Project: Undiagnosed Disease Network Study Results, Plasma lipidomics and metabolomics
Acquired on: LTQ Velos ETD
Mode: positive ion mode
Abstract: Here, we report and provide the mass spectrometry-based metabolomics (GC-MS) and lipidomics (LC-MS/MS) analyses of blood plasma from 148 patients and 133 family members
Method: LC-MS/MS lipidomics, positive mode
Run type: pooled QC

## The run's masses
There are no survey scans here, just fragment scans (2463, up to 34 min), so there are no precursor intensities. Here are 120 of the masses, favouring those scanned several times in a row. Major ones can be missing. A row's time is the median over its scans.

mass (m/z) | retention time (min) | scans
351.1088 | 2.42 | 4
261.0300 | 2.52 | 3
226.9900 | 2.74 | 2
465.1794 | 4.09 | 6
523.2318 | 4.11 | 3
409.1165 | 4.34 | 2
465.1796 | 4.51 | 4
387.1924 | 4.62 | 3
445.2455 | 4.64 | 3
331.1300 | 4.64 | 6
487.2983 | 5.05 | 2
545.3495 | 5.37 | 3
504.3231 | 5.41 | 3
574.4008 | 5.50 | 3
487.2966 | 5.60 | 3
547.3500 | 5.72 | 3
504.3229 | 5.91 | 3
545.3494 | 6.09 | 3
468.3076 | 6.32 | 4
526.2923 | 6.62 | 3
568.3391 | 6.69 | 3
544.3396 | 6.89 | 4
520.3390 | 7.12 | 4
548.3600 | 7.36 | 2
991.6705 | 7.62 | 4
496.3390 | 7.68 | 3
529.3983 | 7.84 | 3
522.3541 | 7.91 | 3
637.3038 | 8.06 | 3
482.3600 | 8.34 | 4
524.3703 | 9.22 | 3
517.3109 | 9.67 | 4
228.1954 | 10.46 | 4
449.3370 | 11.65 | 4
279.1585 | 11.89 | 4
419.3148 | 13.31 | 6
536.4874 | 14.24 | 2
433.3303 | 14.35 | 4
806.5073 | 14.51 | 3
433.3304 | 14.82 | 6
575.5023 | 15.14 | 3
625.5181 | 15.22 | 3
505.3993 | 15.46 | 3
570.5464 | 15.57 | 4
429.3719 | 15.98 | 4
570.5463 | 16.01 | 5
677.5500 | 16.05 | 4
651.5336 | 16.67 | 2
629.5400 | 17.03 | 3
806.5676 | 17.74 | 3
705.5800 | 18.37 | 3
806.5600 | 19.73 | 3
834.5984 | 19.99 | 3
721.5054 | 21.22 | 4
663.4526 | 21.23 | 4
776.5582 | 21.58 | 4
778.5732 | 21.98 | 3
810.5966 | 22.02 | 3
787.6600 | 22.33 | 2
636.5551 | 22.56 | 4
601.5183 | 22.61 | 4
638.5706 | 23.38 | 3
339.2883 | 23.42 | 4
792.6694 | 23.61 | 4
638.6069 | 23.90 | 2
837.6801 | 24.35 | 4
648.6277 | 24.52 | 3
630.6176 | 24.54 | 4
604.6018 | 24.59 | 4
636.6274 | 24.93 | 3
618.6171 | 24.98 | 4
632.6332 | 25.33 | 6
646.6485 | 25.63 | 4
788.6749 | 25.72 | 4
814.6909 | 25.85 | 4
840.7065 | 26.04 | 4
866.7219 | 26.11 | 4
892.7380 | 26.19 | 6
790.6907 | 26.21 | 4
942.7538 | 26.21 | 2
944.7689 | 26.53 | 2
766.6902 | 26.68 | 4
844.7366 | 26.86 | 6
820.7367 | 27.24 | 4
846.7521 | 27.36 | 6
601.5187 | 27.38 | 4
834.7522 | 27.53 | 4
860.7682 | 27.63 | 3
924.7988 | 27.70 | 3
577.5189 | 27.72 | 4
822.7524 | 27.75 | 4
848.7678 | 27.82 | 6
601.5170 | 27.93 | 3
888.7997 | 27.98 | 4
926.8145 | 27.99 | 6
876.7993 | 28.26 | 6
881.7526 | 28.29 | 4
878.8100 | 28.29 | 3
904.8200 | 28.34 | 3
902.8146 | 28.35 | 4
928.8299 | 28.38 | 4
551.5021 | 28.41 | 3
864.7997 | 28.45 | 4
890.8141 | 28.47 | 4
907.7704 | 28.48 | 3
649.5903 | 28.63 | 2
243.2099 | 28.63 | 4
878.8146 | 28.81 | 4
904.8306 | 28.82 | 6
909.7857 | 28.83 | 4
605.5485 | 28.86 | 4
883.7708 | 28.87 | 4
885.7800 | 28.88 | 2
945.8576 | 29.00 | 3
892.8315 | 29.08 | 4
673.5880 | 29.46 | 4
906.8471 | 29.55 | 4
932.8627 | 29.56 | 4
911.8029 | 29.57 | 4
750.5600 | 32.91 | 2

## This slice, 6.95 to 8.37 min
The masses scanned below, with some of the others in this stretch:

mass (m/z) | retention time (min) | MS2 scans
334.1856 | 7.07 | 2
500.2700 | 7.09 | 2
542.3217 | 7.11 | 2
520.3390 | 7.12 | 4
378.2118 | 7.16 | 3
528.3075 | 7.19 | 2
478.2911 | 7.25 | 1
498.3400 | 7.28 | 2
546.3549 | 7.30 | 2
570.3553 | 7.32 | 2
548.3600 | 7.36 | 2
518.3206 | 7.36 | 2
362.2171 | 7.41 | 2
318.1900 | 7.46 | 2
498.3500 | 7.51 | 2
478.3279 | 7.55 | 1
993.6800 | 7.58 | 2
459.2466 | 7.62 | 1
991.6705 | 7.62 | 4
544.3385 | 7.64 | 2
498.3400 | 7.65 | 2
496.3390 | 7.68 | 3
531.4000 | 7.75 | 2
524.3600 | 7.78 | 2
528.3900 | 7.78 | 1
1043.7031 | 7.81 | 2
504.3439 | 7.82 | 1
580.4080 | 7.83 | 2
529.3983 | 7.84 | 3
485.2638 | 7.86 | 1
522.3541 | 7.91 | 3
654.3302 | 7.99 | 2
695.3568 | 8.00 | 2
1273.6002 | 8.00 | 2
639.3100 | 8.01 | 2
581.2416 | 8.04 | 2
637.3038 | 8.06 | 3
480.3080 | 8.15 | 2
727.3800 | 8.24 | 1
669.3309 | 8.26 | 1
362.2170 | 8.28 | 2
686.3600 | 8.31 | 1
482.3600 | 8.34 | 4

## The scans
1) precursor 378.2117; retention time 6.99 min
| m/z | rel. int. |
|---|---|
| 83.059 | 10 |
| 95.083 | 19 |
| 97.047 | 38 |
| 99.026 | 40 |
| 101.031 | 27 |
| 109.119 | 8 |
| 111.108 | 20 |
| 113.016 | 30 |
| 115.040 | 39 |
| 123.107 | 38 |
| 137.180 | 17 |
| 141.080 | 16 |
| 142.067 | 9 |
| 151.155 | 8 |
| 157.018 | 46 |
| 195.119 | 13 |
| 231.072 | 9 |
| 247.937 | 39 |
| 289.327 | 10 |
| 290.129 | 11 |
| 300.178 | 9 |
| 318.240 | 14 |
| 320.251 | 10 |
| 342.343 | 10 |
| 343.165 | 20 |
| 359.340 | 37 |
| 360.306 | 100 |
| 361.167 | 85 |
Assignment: No formula scored well. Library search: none.

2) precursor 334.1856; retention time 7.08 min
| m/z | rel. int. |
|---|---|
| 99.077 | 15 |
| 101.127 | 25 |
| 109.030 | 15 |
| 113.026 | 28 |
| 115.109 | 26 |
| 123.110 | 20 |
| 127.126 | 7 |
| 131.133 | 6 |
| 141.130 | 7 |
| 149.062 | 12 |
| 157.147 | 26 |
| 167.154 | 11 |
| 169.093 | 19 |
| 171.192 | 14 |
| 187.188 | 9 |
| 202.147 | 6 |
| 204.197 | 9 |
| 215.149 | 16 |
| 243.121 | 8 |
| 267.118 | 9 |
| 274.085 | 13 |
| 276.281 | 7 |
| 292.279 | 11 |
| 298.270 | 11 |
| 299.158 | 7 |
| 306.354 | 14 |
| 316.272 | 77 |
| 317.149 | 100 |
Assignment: The ion is C15H28NO7+. A better scan would help confirm this.

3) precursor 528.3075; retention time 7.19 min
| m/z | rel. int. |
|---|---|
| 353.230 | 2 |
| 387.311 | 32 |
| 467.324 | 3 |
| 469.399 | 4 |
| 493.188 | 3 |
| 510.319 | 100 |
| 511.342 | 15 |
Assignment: The ion is C27H47NO7P+. A better scan would help confirm this. Some main peaks are unassigned, so the spectrum may be mixed.

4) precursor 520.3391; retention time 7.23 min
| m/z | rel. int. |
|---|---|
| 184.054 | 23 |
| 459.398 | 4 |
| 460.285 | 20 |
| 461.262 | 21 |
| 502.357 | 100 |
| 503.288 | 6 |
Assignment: Tentative composition C26H51NO7P+. A better scan would help confirm this. Some main peaks are unassigned, so the spectrum may be mixed.

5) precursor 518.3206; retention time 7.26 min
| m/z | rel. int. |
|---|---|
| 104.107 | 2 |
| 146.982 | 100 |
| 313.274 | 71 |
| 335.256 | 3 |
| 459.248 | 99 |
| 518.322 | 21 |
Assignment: A weak lead: LPC 16:0, C24H50NO7P, [M+Na]+.
Peak assignments:
146.982: C2H5NaO4P+
313.274: C19H37O3+
459.248: C21H41NaO7P+ loss of C3H9N
518.322: C24H50NNaO7P+ precursor

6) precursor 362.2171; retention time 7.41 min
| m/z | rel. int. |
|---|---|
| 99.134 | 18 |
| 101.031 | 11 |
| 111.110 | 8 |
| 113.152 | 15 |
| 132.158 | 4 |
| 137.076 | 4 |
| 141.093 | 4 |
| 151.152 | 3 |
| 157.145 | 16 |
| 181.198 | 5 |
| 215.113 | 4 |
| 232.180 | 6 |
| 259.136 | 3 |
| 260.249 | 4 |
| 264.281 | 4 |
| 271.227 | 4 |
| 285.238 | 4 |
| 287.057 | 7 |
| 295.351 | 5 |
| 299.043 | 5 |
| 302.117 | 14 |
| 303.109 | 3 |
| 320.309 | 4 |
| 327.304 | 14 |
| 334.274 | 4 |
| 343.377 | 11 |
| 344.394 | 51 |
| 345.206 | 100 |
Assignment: The ion is C17H32NO7+. A better scan would help confirm this.

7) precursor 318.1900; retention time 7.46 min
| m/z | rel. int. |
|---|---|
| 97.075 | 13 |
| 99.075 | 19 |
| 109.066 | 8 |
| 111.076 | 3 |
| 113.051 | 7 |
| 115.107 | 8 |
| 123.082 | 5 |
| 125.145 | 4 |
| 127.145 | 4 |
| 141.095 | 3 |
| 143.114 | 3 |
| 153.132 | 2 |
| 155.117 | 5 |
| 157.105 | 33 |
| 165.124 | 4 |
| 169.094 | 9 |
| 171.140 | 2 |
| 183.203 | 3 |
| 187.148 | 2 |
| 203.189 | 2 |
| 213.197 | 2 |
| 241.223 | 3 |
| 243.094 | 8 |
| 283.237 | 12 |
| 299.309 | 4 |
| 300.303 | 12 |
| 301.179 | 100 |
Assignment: The ion is C15H28NO6+. A better scan would help confirm this. Some main peaks are unassigned, so the spectrum may be mixed.

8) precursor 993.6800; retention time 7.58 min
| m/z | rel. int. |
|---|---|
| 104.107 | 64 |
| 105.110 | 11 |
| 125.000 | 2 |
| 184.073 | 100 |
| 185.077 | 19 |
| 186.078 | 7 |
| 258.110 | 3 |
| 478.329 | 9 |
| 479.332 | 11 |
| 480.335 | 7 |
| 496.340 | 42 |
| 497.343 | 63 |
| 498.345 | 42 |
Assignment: Tentative composition C48H101N2O14P2+. The selected precursor is its M+2 isotope peak.

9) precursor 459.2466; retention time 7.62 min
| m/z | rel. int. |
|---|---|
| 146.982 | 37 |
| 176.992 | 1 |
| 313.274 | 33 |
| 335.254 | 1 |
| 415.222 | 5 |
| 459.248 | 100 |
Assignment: Tentatively C=COP(=O)(O)OCC(O)COC(=O)CCCCCCCCCCCCCCC or a related isomer (C21H41O7P, [M+Na]+). Likely class: Glycerophospholipids.
Peak assignments:
146.982: C2H5NaO4P+
313.274: C19H37O3+
415.222: C19H37NaO6P+ loss of C2H4O
459.248: C21H41NaO7P+ precursor
Candidates for C21H41O7P [M+Na]+, with the chance of each:
C=COP(=O)(O)OCC(O)COC(=O)CCCCCCCCCCCCCCC, p=0.25
CCCCCCCCCCCCCCCC(=O)OCC(O)COP1(=O)OCCO1 (in silico), p=0.10
something else, p=0.65

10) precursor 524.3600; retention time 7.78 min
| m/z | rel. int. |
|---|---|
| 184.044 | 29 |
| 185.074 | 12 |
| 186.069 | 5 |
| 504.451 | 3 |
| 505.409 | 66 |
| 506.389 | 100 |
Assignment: Tentative composition C26H53NO7P+. The selected precursor is its M+2 isotope peak.

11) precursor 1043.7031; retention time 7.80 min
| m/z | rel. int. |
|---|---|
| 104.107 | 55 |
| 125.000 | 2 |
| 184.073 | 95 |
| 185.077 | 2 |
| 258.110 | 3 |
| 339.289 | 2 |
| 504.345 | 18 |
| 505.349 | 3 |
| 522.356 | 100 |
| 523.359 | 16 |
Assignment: The ion is C52H105N2O14P2+. Likely class: Glycerophospholipids.
Peak assignments:
104.107: C5H14NO+
184.073: C5H15NO4P+

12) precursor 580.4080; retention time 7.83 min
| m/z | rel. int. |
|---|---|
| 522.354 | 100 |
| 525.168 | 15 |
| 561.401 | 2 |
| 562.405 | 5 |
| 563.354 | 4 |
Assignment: Tentative composition C28H59N3O7P+. A better scan would help confirm this.
Peak assignments:
522.354: C26H53NO7P+ loss of C2H6N2

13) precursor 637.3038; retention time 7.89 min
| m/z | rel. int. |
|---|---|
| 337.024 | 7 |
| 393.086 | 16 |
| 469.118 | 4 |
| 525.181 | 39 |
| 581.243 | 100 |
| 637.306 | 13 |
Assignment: Tentative composition C33H51O8P2+. Another ion of the same compound would help confirm this.
Peak assignments:
337.024: C11H15O8P2+
393.086: C15H23O8P2+
469.118: C21H27O8P2+
525.181: C25H35O8P2+
581.243: C29H43O8P2+ loss of C4H8
637.306: C33H51O8P2+ precursor

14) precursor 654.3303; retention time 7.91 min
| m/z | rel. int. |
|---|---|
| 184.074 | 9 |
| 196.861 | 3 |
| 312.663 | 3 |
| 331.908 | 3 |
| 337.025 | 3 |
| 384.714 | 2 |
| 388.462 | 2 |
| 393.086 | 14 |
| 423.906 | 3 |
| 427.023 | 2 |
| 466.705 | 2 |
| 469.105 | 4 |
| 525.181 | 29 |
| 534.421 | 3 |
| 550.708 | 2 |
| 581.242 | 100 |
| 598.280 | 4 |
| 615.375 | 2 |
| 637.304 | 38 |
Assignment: Tentative composition C33H54NO8P2+.
Peak assignments:
184.074: C5H15NO4P+
393.086: C15H23O8P2+
525.181: C25H35O8P2+
581.242: C29H43O8P2+ loss of C4H11N
637.304: C33H51O8P2+ loss of NH3
Candidates for C33H50O8P2 [M+NH4]+, with the chance of each:
CC(C)(C)c1ccc(OP2(=O)OCC3(CO2)COP(=O)(Oc2ccc(C(C)(C)C)cc2C(C)(C)C)OC3)c(C(C)(C)C)c1, p=0.33
something else, p=0.67

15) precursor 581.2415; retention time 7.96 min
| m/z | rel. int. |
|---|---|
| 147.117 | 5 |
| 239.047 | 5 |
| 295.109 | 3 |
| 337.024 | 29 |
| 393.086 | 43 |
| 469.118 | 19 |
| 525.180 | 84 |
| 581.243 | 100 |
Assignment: Precursor loses C4H8 to 525.180. Small ions: 147.117 C11H15+. Candidate ion formulas, none certain: C29H43O8P2+, score 0.24. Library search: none.

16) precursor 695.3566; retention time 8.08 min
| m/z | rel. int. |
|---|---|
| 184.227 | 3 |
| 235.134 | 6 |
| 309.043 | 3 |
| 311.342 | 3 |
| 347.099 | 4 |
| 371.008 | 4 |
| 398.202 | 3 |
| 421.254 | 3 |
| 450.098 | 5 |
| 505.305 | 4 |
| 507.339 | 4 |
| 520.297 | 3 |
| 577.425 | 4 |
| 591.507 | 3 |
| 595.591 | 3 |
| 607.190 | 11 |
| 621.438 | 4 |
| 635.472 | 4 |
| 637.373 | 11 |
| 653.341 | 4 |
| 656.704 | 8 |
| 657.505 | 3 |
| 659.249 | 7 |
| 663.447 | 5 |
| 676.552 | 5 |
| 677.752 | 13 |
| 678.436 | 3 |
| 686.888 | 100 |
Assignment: Tentative composition C35H57N2O8P2+. Another ion of the same compound would help confirm this. Some main peaks are unassigned, so the spectrum may be mixed.

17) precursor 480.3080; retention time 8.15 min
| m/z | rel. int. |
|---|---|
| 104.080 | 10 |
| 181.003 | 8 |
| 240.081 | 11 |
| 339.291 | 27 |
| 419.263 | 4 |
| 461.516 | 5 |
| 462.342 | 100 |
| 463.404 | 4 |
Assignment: Tentative composition C23H47NO7P+.

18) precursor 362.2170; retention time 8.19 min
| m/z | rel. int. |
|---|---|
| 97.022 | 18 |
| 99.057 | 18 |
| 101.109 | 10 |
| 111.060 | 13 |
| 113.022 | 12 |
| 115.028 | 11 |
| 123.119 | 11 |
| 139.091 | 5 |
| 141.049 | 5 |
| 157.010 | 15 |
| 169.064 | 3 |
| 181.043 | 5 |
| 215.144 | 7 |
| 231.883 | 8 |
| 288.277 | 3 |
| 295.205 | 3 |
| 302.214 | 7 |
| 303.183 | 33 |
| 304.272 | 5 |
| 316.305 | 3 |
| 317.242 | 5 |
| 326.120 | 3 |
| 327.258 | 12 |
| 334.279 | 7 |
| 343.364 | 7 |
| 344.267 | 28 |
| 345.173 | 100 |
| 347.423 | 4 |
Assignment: The ion is C17H32NO7+. A better scan would help confirm this.

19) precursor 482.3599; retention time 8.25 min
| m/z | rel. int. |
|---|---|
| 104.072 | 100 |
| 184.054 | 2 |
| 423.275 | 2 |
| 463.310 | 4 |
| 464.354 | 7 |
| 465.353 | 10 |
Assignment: Tentative composition C24H53NO6P+. Some main peaks are unassigned, so the spectrum may be mixed.

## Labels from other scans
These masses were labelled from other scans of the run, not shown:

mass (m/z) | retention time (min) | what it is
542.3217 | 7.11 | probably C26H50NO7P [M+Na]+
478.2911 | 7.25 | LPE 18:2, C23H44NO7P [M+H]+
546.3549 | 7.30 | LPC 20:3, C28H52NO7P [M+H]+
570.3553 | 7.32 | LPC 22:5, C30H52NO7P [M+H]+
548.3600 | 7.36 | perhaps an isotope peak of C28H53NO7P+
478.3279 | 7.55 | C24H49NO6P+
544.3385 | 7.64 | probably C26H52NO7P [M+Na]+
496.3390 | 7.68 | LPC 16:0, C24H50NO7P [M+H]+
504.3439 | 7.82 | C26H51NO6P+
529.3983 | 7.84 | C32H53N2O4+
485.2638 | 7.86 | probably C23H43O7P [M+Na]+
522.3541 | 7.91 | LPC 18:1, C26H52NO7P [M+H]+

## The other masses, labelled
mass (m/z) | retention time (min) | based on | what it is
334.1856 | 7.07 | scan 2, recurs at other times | probably C15H28NO7+ (perhaps background, or a peak's tail)
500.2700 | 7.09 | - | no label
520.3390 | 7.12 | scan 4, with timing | probably [M+H]+ of the molecule that gives 542.3217 (C26H50NO7P)
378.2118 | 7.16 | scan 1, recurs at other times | no label (perhaps background, or a peak's tail)
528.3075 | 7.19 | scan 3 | probably C27H47NO7P+ (the spectrum may be mixed)
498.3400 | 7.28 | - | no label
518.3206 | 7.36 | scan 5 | tentatively LPC 16:0, C24H50NO7P [M+Na]+
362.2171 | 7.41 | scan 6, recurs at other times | probably C17H32NO7+ (perhaps background, or a peak's tail)
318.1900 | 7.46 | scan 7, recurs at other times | probably C15H28NO6+ (the spectrum may be mixed) (perhaps background, or a peak's tail)
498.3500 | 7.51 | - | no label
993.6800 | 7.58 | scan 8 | perhaps an isotope peak of C48H101N2O14P2+
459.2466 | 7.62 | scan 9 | tentatively C=COP(=O)(O)OCC(O)COC(=O)CCCCCCCCCCCCCCC or an isomer, C21H41O7P [M+Na]+
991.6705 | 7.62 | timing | probably [2M+H]+ of the molecule that gives 496.3390 (LPC 16:0)
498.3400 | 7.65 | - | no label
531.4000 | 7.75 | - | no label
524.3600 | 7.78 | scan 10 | perhaps an isotope peak of C26H53NO7P+
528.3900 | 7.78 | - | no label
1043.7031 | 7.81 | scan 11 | C52H105N2O14P2+
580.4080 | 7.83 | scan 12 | tentatively C28H59N3O7P+
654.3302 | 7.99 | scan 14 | tentatively C33H54NO8P2+
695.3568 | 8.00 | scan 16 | tentatively C35H57N2O8P2+ (the spectrum may be mixed)
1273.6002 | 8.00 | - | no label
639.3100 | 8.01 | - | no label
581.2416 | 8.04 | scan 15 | no label
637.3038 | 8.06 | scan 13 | tentatively C33H51O8P2+
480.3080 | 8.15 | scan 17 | tentatively C23H47NO7P+
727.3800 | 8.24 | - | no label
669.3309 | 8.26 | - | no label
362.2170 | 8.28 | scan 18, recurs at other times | probably C17H32NO7+ (perhaps background, or a peak's tail)
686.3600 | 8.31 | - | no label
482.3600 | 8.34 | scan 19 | tentatively C24H53NO6P+ (the spectrum may be mixed)

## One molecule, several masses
- At 7.11 min, 2 masses probably come from one molecule, C26H50NO7P: 542.3217 [M+Na]+ and 520.3390 [M+H]+.
- At 7.68 min, 2 masses probably come from one molecule, LPC 16:0 (C24H50NO7P): 496.3390 [M+H]+ and 991.6705 [2M+H]+.